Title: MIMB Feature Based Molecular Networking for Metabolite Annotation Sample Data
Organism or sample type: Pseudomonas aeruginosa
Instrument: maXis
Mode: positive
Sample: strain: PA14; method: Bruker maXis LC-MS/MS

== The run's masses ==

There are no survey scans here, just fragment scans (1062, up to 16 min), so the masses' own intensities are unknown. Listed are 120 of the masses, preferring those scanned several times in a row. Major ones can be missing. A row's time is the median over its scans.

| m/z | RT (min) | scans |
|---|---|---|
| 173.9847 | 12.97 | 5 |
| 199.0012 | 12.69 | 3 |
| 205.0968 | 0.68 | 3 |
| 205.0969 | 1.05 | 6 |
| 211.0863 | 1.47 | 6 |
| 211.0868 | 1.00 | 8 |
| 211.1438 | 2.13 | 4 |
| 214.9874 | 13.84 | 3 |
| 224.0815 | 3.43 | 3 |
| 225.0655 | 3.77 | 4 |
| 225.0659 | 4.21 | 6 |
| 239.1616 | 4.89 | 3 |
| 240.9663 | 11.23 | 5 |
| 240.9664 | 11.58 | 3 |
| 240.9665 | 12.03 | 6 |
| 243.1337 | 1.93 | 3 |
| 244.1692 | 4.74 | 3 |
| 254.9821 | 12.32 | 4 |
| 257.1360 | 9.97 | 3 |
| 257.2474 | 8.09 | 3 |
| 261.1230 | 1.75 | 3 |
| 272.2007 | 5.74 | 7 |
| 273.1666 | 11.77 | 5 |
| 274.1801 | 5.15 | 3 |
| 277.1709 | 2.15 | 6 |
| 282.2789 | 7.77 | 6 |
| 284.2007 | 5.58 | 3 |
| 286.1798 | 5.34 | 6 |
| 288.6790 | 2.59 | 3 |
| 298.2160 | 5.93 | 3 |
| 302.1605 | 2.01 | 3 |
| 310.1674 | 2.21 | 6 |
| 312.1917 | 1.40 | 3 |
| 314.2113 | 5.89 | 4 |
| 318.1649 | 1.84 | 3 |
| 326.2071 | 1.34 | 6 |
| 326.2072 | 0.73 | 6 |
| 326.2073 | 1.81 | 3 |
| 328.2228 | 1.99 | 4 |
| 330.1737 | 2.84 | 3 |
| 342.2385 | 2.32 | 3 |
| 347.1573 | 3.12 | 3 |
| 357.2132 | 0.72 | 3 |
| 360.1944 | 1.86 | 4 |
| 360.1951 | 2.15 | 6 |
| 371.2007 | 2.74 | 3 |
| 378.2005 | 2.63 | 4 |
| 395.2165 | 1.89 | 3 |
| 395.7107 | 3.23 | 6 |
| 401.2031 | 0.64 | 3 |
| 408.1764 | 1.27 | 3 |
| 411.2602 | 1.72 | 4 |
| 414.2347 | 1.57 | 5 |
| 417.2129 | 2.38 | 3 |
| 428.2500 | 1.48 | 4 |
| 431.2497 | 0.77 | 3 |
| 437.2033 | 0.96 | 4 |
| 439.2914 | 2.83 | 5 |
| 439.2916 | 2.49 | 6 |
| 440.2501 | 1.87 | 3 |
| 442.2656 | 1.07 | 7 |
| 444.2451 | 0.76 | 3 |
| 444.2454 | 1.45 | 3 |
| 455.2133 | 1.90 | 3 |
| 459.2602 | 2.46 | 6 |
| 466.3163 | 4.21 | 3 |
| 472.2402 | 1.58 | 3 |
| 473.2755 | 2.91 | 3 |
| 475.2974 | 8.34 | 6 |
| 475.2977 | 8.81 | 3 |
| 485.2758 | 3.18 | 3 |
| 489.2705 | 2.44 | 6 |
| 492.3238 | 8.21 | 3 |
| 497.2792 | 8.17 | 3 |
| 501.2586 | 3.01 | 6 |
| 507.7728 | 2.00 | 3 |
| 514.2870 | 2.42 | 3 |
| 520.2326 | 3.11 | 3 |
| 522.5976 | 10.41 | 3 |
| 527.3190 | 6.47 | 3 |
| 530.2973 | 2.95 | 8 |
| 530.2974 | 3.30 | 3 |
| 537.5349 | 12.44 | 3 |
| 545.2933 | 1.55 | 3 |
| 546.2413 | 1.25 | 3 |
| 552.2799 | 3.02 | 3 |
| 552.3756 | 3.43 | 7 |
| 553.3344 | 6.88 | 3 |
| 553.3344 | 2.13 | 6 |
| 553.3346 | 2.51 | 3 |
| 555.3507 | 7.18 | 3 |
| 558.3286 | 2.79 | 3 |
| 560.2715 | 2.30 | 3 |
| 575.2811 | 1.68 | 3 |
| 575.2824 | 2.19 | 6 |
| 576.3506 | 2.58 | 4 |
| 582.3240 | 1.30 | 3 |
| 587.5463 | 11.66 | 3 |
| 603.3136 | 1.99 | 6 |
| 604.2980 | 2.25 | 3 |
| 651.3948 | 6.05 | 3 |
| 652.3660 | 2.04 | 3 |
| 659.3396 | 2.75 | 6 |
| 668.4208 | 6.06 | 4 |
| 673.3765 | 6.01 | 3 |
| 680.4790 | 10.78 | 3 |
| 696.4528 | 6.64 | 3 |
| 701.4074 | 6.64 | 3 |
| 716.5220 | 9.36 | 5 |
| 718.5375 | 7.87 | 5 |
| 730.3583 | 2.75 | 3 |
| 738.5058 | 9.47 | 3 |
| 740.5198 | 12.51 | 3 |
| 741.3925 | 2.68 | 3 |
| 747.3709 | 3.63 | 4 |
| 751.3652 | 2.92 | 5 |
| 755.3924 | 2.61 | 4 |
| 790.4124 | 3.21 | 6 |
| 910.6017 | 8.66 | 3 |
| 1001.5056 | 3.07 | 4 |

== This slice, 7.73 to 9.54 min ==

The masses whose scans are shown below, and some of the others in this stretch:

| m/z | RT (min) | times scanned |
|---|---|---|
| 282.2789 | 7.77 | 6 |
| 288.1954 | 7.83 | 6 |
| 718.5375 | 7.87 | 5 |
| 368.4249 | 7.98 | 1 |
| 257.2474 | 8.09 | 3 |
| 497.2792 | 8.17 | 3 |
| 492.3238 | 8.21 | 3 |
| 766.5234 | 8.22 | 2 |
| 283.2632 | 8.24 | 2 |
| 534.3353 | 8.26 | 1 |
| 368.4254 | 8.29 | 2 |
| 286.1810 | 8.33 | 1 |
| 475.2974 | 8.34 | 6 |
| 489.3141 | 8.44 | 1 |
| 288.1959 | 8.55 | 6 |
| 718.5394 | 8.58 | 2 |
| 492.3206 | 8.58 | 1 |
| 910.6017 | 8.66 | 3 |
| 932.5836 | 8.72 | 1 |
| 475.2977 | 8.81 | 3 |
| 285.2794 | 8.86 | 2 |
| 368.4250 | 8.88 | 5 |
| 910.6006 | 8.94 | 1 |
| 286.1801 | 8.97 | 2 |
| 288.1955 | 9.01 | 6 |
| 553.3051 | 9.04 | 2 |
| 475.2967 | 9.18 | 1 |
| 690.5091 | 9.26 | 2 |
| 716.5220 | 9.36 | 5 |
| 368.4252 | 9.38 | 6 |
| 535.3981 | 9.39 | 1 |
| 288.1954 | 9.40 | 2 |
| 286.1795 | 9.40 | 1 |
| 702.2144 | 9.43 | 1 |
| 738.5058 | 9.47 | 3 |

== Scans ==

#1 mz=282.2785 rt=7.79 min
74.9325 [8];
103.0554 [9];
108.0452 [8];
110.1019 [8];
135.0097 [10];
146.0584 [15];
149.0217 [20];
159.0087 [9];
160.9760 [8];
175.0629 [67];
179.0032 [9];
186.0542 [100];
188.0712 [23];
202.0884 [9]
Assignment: Ion formula probably C18H36NO+. Some main peaks are unassigned, so the spectrum may be mixed.

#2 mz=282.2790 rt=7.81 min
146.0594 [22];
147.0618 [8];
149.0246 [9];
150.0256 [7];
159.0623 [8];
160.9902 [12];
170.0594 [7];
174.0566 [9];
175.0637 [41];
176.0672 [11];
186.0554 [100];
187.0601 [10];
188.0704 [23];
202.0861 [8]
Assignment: Ion formula probably C18H36NO+. Some main peaks are unassigned, so the spectrum may be mixed.

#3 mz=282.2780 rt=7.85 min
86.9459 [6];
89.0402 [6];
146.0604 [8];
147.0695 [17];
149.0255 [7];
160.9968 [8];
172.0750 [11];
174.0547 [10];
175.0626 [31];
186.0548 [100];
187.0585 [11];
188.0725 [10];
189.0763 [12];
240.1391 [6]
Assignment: Ion formula probably C18H36NO+. This scan alone may not settle the call. Some main peaks are unassigned, so the spectrum may be mixed.

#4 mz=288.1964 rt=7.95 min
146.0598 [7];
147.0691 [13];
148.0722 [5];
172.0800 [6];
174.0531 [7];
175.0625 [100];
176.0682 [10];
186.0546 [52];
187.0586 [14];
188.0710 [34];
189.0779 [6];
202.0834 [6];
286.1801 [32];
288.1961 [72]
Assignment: Ion formula probably C18H26NO2+. This scan alone may not settle the call.
Peaks:
  146.0598 C9H8NO+
  175.0625 C10H9NO2+•
  188.0710 C11H10NO2+
  288.1961 C18H26NO2+ (precursor)

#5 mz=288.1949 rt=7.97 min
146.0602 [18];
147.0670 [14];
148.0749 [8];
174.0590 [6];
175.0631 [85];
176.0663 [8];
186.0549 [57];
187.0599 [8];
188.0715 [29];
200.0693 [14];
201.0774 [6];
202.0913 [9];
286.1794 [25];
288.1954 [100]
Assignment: The ion is C18H26NO2+. Class: Quinolines and derivatives. This scan alone may not settle the call.
Peaks:
  146.0602 C9H8NO+
  147.0670 C9H9NO+•
  148.0749 C9H10NO+
  175.0631 C10H9NO2+•
  188.0715 C11H10NO2+
  288.1954 C18H26NO2+ (precursor)

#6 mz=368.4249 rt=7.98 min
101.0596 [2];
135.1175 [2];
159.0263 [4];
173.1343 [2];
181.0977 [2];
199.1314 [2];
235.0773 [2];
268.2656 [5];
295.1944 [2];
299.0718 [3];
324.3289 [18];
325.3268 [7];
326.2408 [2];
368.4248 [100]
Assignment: Small ions: 135.1175 C10H15+, 101.0596 C5H9O2+.

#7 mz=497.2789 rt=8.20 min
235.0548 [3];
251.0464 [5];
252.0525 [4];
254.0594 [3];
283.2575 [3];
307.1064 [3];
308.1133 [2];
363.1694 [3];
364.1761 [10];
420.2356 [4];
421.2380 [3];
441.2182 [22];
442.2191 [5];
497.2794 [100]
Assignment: [M+Na]+ of C28H43O4P; best candidate, uncertain: bis(2,4-ditert-butylphenyl) hydrogen phosphate, CC(C)(C)c1ccc(OP(=O)(O)Oc2ccc(C(C)(C)C)cc2C(C)(C)C)c(C(C)(C)C)c1. Class: Organic phosphoric acids and derivatives. This ion alone may not settle the call.
Peaks:
  252.0525 C10H14NaO4P+•
  307.1064 C14H21NaO4P+
  363.1694 C18H29NaO4P+
  364.1761 C18H30NaO4P+•
  441.2182 C24H35NaO4P+ (loss of C4H8)
  497.2794 C28H43NaO4P+ (precursor)

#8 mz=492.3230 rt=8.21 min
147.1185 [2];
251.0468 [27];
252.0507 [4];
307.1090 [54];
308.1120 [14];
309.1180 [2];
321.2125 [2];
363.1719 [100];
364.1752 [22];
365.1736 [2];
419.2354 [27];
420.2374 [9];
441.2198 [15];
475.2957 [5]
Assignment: Elutes with scan 7, and the two masses fit one molecule, C28H43O4P, as [M+Na]+ there and [M+NH4]+ here. [M+NH4]+ of C28H43O4P; best candidate, uncertain: bis(2,4-ditert-butylphenyl) hydrogen phosphate, CC(C)(C)c1ccc(OP(=O)(O)Oc2ccc(C(C)(C)C)cc2C(C)(C)C)c(C(C)(C)C)c1. Class: Organic phosphoric acids and derivatives.
Peaks:
  251.0468 C12H12O4P+
  307.1090 C16H20O4P+
  363.1719 C20H28O4P+
  419.2354 C24H36O4P+ (loss of C4H11N)
  475.2957 C28H44O4P+ (loss of NH3)
Ranked candidates for C28H43O4P [M+NH4]+:
  0.62 bis(2,4-ditert-butylphenyl) hydrogen phosphate, CC(C)(C)c1ccc(OP(=O)(O)Oc2ccc(C(C)(C)C)cc2C(C)(C)C)c(C(C)(C)C)c1
  0.04 bis(2,6-ditert-butylphenyl) hydrogen phosphate, CC(C)(C)c1cccc(C(C)(C)C)c1OP(=O)(O)Oc1c(C(C)(C)C)cccc1C(C)(C)C
  0.03 bis(3,5-ditert-butylphenyl) hydrogen phosphate, CC(C)(C)c1cc(OP(=O)(O)Oc2cc(C(C)(C)C)cc(C(C)(C)C)c2)cc(C(C)(C)C)c1
  0.31 something else

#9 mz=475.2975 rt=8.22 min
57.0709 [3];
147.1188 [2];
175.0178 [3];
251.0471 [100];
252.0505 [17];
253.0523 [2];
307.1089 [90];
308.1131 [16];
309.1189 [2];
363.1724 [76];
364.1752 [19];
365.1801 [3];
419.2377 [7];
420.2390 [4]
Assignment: Ion C28H44O4P+, likely [M+H]+ of C28H43O4P; structure open. Class: Organic phosphoric acids and derivatives.
Peaks:
  251.0471 C12H12O4P+
  307.1089 C16H20O4P+
  363.1724 C20H28O4P+

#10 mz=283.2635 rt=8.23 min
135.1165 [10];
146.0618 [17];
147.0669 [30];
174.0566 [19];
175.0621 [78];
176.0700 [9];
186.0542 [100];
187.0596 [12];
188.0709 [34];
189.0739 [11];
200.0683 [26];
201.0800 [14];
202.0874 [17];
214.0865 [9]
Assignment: Ion formula probably C18H35O2+. This scan alone may not settle the call. Some main peaks are unassigned, so the spectrum may be mixed.

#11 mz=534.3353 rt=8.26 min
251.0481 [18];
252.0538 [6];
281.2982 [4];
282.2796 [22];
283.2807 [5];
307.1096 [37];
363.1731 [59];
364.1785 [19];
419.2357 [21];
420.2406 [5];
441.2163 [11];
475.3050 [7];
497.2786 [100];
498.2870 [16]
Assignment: The ion is C30H49NO5P+.

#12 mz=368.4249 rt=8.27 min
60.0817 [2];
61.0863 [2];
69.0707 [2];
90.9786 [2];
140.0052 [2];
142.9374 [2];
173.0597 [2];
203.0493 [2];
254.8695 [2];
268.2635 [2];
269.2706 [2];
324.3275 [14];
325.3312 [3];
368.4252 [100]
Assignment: Unassigned.

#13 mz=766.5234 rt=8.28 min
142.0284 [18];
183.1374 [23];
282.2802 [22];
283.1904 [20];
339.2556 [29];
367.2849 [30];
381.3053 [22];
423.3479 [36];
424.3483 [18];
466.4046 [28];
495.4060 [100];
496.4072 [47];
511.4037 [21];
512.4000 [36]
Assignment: Ion formula probably C46H72NO8+.
Peaks:
  183.1374 C11H19O2+
  282.2802 C18H36NO+
  283.1904 C16H27O4+
  339.2556 C23H33NO+•
  367.2849 C22H39O4+
  423.3479 C26H47O4+
  466.4046 C32H52NO+
  495.4060 C30H55O5+
  511.4037 C33H53NO3+•
  512.4000 C37H52O+•

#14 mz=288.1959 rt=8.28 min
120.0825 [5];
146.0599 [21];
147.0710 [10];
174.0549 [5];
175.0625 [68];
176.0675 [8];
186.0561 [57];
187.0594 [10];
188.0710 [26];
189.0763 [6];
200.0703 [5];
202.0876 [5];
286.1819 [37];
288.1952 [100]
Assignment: The ion is C18H26NO2+. This scan alone may not settle the call.

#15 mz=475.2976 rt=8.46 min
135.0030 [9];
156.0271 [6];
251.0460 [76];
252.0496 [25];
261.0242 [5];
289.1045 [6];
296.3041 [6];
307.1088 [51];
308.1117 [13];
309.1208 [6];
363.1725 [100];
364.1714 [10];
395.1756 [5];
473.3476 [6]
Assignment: Ion C28H44O4P+, likely [M+H]+ of C28H43O4P; structure open. Class: Organic phosphoric acids and derivatives.
Peaks:
  251.0460 C12H12O4P+
  307.1088 C16H20O4P+
  363.1725 C20H28O4P+

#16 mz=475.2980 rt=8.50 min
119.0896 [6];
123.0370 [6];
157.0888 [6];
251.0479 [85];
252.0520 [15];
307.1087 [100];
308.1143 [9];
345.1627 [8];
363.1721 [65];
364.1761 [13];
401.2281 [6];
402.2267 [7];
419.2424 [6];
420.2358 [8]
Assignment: Ion C28H44O4P+, likely [M+H]+ of C28H43O4P; structure open. This scan alone may not settle the call.
Peaks:
  251.0479 C12H12O4P+
  307.1087 C16H20O4P+
  345.1627 C20H26O3P+
  363.1721 C20H28O4P+

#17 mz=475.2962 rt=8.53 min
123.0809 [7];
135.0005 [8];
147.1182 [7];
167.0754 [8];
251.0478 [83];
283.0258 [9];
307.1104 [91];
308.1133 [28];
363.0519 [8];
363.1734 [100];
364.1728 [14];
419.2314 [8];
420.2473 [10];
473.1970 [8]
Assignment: Ion C28H44O4P+, likely [M+H]+ of C28H43O4P; structure open. This scan alone may not settle the call.
Peaks:
  123.0809 C8H11O+
  251.0478 C12H12O4P+
  307.1104 C16H20O4P+
  363.1734 C20H28O4P+
Ranked candidates for C28H43O4P [M+H]+:
  0.22 CC(C)(C)CC(C)(C)c1ccc(OP(=O)(O)Oc2ccc(C(C)(C)CC(C)(C)C)cc2)cc1
  0.05 bis(2,4-ditert-butylphenyl) hydrogen phosphate, CC(C)(C)c1ccc(OP(=O)(O)Oc2ccc(C(C)(C)C)cc2C(C)(C)C)c(C(C)(C)C)c1
  0.03 bis(4-tert-butylphenyl) 2-ethylhexyl phosphate, CCCCC(CC)COP(=O)(Oc1ccc(C(C)(C)C)cc1)Oc1ccc(C(C)(C)C)cc1
  0.70 something else

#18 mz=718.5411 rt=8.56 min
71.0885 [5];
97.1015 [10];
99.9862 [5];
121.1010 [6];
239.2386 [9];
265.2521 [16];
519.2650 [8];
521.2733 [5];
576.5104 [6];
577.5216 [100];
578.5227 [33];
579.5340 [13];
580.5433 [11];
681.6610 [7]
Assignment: Precursor loses C2H8NO4P to 577.5216. Small ions: 121.1010 C9H13+, 97.1015 C7H13+.

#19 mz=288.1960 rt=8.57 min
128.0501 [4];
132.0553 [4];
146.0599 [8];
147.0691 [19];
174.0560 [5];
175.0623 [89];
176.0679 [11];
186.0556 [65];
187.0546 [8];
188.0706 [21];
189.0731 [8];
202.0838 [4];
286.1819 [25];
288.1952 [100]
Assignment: The ion is C18H26NO2+. This scan alone may not settle the call.

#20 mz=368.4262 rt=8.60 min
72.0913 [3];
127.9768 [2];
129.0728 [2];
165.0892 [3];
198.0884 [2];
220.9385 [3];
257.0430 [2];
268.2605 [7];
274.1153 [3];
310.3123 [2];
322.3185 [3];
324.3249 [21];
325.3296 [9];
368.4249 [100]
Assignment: No annotation.

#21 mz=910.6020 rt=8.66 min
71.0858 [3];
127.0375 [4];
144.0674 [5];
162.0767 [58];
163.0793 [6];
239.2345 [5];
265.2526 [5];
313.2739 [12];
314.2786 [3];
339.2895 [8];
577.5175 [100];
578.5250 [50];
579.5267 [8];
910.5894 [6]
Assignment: Ion formula probably C46H89NO14P+.
Peaks:
  162.0767 C6H12NO4+
  265.2526 C18H33O+
  313.2739 C19H37O3+
  339.2895 C21H39O3+
  577.5175 C37H69O4+

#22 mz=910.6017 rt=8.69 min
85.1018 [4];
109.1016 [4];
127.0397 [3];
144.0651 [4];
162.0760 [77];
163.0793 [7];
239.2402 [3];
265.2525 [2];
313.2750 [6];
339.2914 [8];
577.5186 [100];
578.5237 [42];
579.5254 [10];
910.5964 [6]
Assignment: Ion formula probably C46H89NO14P+.
Peaks:
  109.1016 C8H13+
  162.0760 C6H12NO4+
  313.2750 C19H37O3+
  577.5186 C37H69O4+
  910.5964 C46H89NO14P+ (precursor)

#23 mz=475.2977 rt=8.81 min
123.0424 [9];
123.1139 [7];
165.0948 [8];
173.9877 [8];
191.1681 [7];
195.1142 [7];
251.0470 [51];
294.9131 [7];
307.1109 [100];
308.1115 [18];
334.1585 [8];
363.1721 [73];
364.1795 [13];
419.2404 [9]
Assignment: Ion formula probably C28H44O4P+. This scan alone may not settle the call.
Peaks:
  195.1142 C8H20O3P+
  251.0470 C12H12O4P+
  363.1721 C20H28O4P+
  364.1795 C20H29O4P+•
Ranked candidates for C28H43O4P [M+H]+:
  0.15 bis(4-tert-butylphenyl) 2-ethylhexyl phosphate, CCCCC(CC)COP(=O)(Oc1ccc(C(C)(C)C)cc1)Oc1ccc(C(C)(C)C)cc1
  0.12 CC(C)(C)CC(C)(C)c1ccc(OP(=O)(O)Oc2ccc(C(C)(C)CC(C)(C)C)cc2)cc1
  0.04 bis(2,4-ditert-butylphenyl) hydrogen phosphate, CC(C)(C)c1ccc(OP(=O)(O)Oc2ccc(C(C)(C)C)cc2C(C)(C)C)c(C(C)(C)C)c1
  0.03 bis(4-octylphenyl) hydrogen phosphate, CCCCCCCCc1ccc(OP(=O)(O)Oc2ccc(CCCCCCCC)cc2)cc1
  0.03 2-hexyldecyl diphenyl phosphate, CCCCCCCCC(CCCCCC)COP(=O)(Oc1ccccc1)Oc1ccccc1
  0.63 something else

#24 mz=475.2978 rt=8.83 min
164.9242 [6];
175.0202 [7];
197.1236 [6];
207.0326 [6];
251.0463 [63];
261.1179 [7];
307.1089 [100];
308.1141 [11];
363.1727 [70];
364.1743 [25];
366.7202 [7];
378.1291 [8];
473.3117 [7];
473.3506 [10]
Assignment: Ion formula probably C28H44O4P+. This scan alone may not settle the call.
Peaks:
  251.0463 C12H12O4P+
  307.1089 C16H20O4P+
  363.1727 C20H28O4P+
Ranked candidates for C28H43O4P [M+H]+:
  0.15 bis(4-tert-butylphenyl) 2-ethylhexyl phosphate, CCCCC(CC)COP(=O)(Oc1ccc(C(C)(C)C)cc1)Oc1ccc(C(C)(C)C)cc1
  0.12 CC(C)(C)CC(C)(C)c1ccc(OP(=O)(O)Oc2ccc(C(C)(C)CC(C)(C)C)cc2)cc1
  0.04 bis(2,4-ditert-butylphenyl) hydrogen phosphate, CC(C)(C)c1ccc(OP(=O)(O)Oc2ccc(C(C)(C)C)cc2C(C)(C)C)c(C(C)(C)C)c1
  0.03 bis(4-octylphenyl) hydrogen phosphate, CCCCCCCCc1ccc(OP(=O)(O)Oc2ccc(CCCCCCCC)cc2)cc1
  0.03 2-hexyldecyl diphenyl phosphate, CCCCCCCCC(CCCCCC)COP(=O)(Oc1ccccc1)Oc1ccccc1
  0.63 something else

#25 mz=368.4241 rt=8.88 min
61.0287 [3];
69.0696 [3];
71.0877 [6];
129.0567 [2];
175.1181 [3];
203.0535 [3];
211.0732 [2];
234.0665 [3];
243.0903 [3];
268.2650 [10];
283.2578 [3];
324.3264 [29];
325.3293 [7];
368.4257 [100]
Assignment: Ion formula probably C25H54N+.

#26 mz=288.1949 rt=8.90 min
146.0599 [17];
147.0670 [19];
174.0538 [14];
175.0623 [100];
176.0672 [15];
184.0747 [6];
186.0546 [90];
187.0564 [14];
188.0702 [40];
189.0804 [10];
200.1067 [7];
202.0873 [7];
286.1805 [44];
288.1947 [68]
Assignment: The ion is C18H26NO2+.

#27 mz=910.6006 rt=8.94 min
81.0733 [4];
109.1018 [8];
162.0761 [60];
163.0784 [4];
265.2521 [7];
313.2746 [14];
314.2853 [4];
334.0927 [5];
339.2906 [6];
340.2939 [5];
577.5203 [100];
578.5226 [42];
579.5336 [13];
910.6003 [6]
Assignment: Ion formula probably C46H89NO14P+.
Peaks:
  109.1018 C8H13+
  162.0761 C6H12NO4+
  265.2521 C18H33O+
  313.2746 C19H37O3+
  314.2853 C22H36N+
  334.0927 C16H16NO7+
  339.2906 C21H39O3+
  577.5203 C37H69O4+
  579.5336 C37H71O4+
  910.6003 C46H89NO14P+ (precursor)

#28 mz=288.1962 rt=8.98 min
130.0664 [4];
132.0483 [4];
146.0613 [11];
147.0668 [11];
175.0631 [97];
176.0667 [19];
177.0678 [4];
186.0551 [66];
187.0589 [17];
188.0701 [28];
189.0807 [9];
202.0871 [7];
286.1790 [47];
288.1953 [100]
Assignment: The ion is C18H26NO2+.

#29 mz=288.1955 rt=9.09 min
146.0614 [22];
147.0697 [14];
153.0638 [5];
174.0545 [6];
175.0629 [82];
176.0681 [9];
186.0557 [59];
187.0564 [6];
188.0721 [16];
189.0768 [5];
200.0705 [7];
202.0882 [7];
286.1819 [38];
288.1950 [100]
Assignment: Ion formula probably C18H26NO2+. The call may need more than this one scan.

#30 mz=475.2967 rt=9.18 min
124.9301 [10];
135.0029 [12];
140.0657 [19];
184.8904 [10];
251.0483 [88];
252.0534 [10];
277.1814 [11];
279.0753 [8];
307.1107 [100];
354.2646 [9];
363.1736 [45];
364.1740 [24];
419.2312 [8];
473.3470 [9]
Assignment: Ion formula probably C28H44O4P+.

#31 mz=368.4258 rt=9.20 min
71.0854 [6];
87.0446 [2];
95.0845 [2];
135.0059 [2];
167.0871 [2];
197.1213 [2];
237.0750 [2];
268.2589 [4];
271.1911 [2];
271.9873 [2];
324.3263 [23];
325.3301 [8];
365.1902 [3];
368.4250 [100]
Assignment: Small ions: 87.0446 C4H7O2+, 71.0854 C5H11+.

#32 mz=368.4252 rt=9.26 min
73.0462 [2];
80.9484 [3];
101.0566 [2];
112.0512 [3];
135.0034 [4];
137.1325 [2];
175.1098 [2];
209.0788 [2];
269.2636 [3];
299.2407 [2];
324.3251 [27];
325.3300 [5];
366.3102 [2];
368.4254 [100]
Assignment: Small ions: 137.1325 C10H17+.

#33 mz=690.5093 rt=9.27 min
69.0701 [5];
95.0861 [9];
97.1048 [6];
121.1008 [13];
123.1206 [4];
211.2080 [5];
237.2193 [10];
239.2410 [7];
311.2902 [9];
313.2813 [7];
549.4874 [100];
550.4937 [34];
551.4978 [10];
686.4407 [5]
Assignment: Small ions: 121.1008 C9H13+, 95.0861 C7H11+.

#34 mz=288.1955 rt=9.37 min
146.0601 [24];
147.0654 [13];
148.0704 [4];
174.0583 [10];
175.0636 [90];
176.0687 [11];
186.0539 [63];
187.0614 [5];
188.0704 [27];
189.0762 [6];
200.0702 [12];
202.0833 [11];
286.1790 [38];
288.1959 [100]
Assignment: The ion is C18H26NO2+. This scan alone may not settle the call.

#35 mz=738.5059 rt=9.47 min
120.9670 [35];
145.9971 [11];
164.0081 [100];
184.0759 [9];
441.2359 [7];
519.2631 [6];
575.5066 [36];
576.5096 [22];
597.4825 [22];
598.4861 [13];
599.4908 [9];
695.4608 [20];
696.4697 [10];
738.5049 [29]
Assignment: Ion formula probably C39H74NNaO8P+. Class: Glycerophospholipids. This ion alone may not settle the call.
Peaks:
  145.9971 C2H6NNaO3P+
  164.0081 C2H8NNaO4P+
  184.0759 C12H10NO+
  695.4608 C37H69NaO8P+ (loss of C2H5N)
  738.5049 C39H74NNaO8P+ (precursor)

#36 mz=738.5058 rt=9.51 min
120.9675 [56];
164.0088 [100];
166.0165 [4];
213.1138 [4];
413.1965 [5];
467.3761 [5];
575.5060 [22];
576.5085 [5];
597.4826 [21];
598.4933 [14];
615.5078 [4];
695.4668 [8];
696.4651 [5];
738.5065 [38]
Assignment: Tentatively the lipid PE 34:2 (C39H74NO8P, [M+Na]+). This ion alone may not settle the call.
Peaks:
  164.0088 C2H8NNaO4P+
  598.4933 C33H70NNaO4P+
  738.5065 C39H74NNaO8P+ (precursor)

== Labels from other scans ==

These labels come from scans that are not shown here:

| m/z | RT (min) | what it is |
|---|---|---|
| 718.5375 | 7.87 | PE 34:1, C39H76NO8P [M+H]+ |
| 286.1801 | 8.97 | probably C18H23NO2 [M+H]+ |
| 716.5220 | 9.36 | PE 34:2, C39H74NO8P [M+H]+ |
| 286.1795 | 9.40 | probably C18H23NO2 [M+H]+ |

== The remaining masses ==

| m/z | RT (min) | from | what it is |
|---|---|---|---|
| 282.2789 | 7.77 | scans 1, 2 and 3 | tentatively C18H36NO+ (the spectrum may be mixed) |
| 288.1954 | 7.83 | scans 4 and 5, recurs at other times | tentatively C18H26NO2+ (perhaps background, or a peak's tail) |
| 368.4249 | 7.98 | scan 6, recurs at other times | unlabelled (perhaps background, or a peak's tail) |
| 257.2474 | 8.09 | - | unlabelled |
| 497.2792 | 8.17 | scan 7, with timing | probably [M+Na]+ of the molecule that gives 492.3238 (C28H43O4P), usually a lab contaminant |
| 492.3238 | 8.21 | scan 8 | tentatively bis(2,4-ditert-butylphenyl) hydrogen phosphate, C28H43O4P [M+NH4]+, usually a lab contaminant |
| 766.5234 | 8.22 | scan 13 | tentatively C46H72NO8+ |
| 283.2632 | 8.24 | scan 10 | tentatively C18H35O2+ (the spectrum may be mixed) |
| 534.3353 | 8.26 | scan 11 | probably C30H49NO5P+ |
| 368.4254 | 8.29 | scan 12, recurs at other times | unlabelled (perhaps background, or a peak's tail) |
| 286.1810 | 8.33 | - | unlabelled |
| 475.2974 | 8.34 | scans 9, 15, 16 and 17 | probably C28H43O4P [M+H]+ |
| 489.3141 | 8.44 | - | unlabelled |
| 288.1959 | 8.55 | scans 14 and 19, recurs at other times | probably C18H26NO2+ (perhaps background, or a peak's tail) |
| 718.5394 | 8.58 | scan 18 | unlabelled |
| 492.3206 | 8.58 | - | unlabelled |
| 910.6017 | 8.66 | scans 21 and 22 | tentatively C46H89NO14P+ |
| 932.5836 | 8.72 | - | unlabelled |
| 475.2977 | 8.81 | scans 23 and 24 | tentatively C28H44O4P+ |
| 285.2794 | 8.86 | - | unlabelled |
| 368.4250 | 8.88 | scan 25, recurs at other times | tentatively C25H54N+ (perhaps background, or a peak's tail) |
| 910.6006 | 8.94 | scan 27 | tentatively C46H89NO14P+ |
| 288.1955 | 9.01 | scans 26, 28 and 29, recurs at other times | probably C18H26NO2+ (perhaps background, or a peak's tail) |
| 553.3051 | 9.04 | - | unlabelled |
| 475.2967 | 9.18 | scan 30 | tentatively C28H44O4P+ |
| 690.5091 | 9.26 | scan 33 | unlabelled |
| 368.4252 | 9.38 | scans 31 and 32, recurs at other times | unlabelled (perhaps background, or a peak's tail) |
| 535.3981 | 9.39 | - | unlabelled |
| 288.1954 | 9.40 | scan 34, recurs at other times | probably C18H26NO2+ (perhaps background, or a peak's tail) |
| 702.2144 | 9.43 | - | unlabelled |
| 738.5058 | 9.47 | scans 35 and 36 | tentatively PE 34:2, C39H74NO8P [M+Na]+ |

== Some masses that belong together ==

- At 8.21 min, 2 masses probably come from one molecule, tentatively bis(2,4-ditert-butylphenyl) hydrogen phosphate (C28H43O4P), usually a lab contaminant: 492.3238 [M+NH4]+ and 497.2792 [M+Na]+.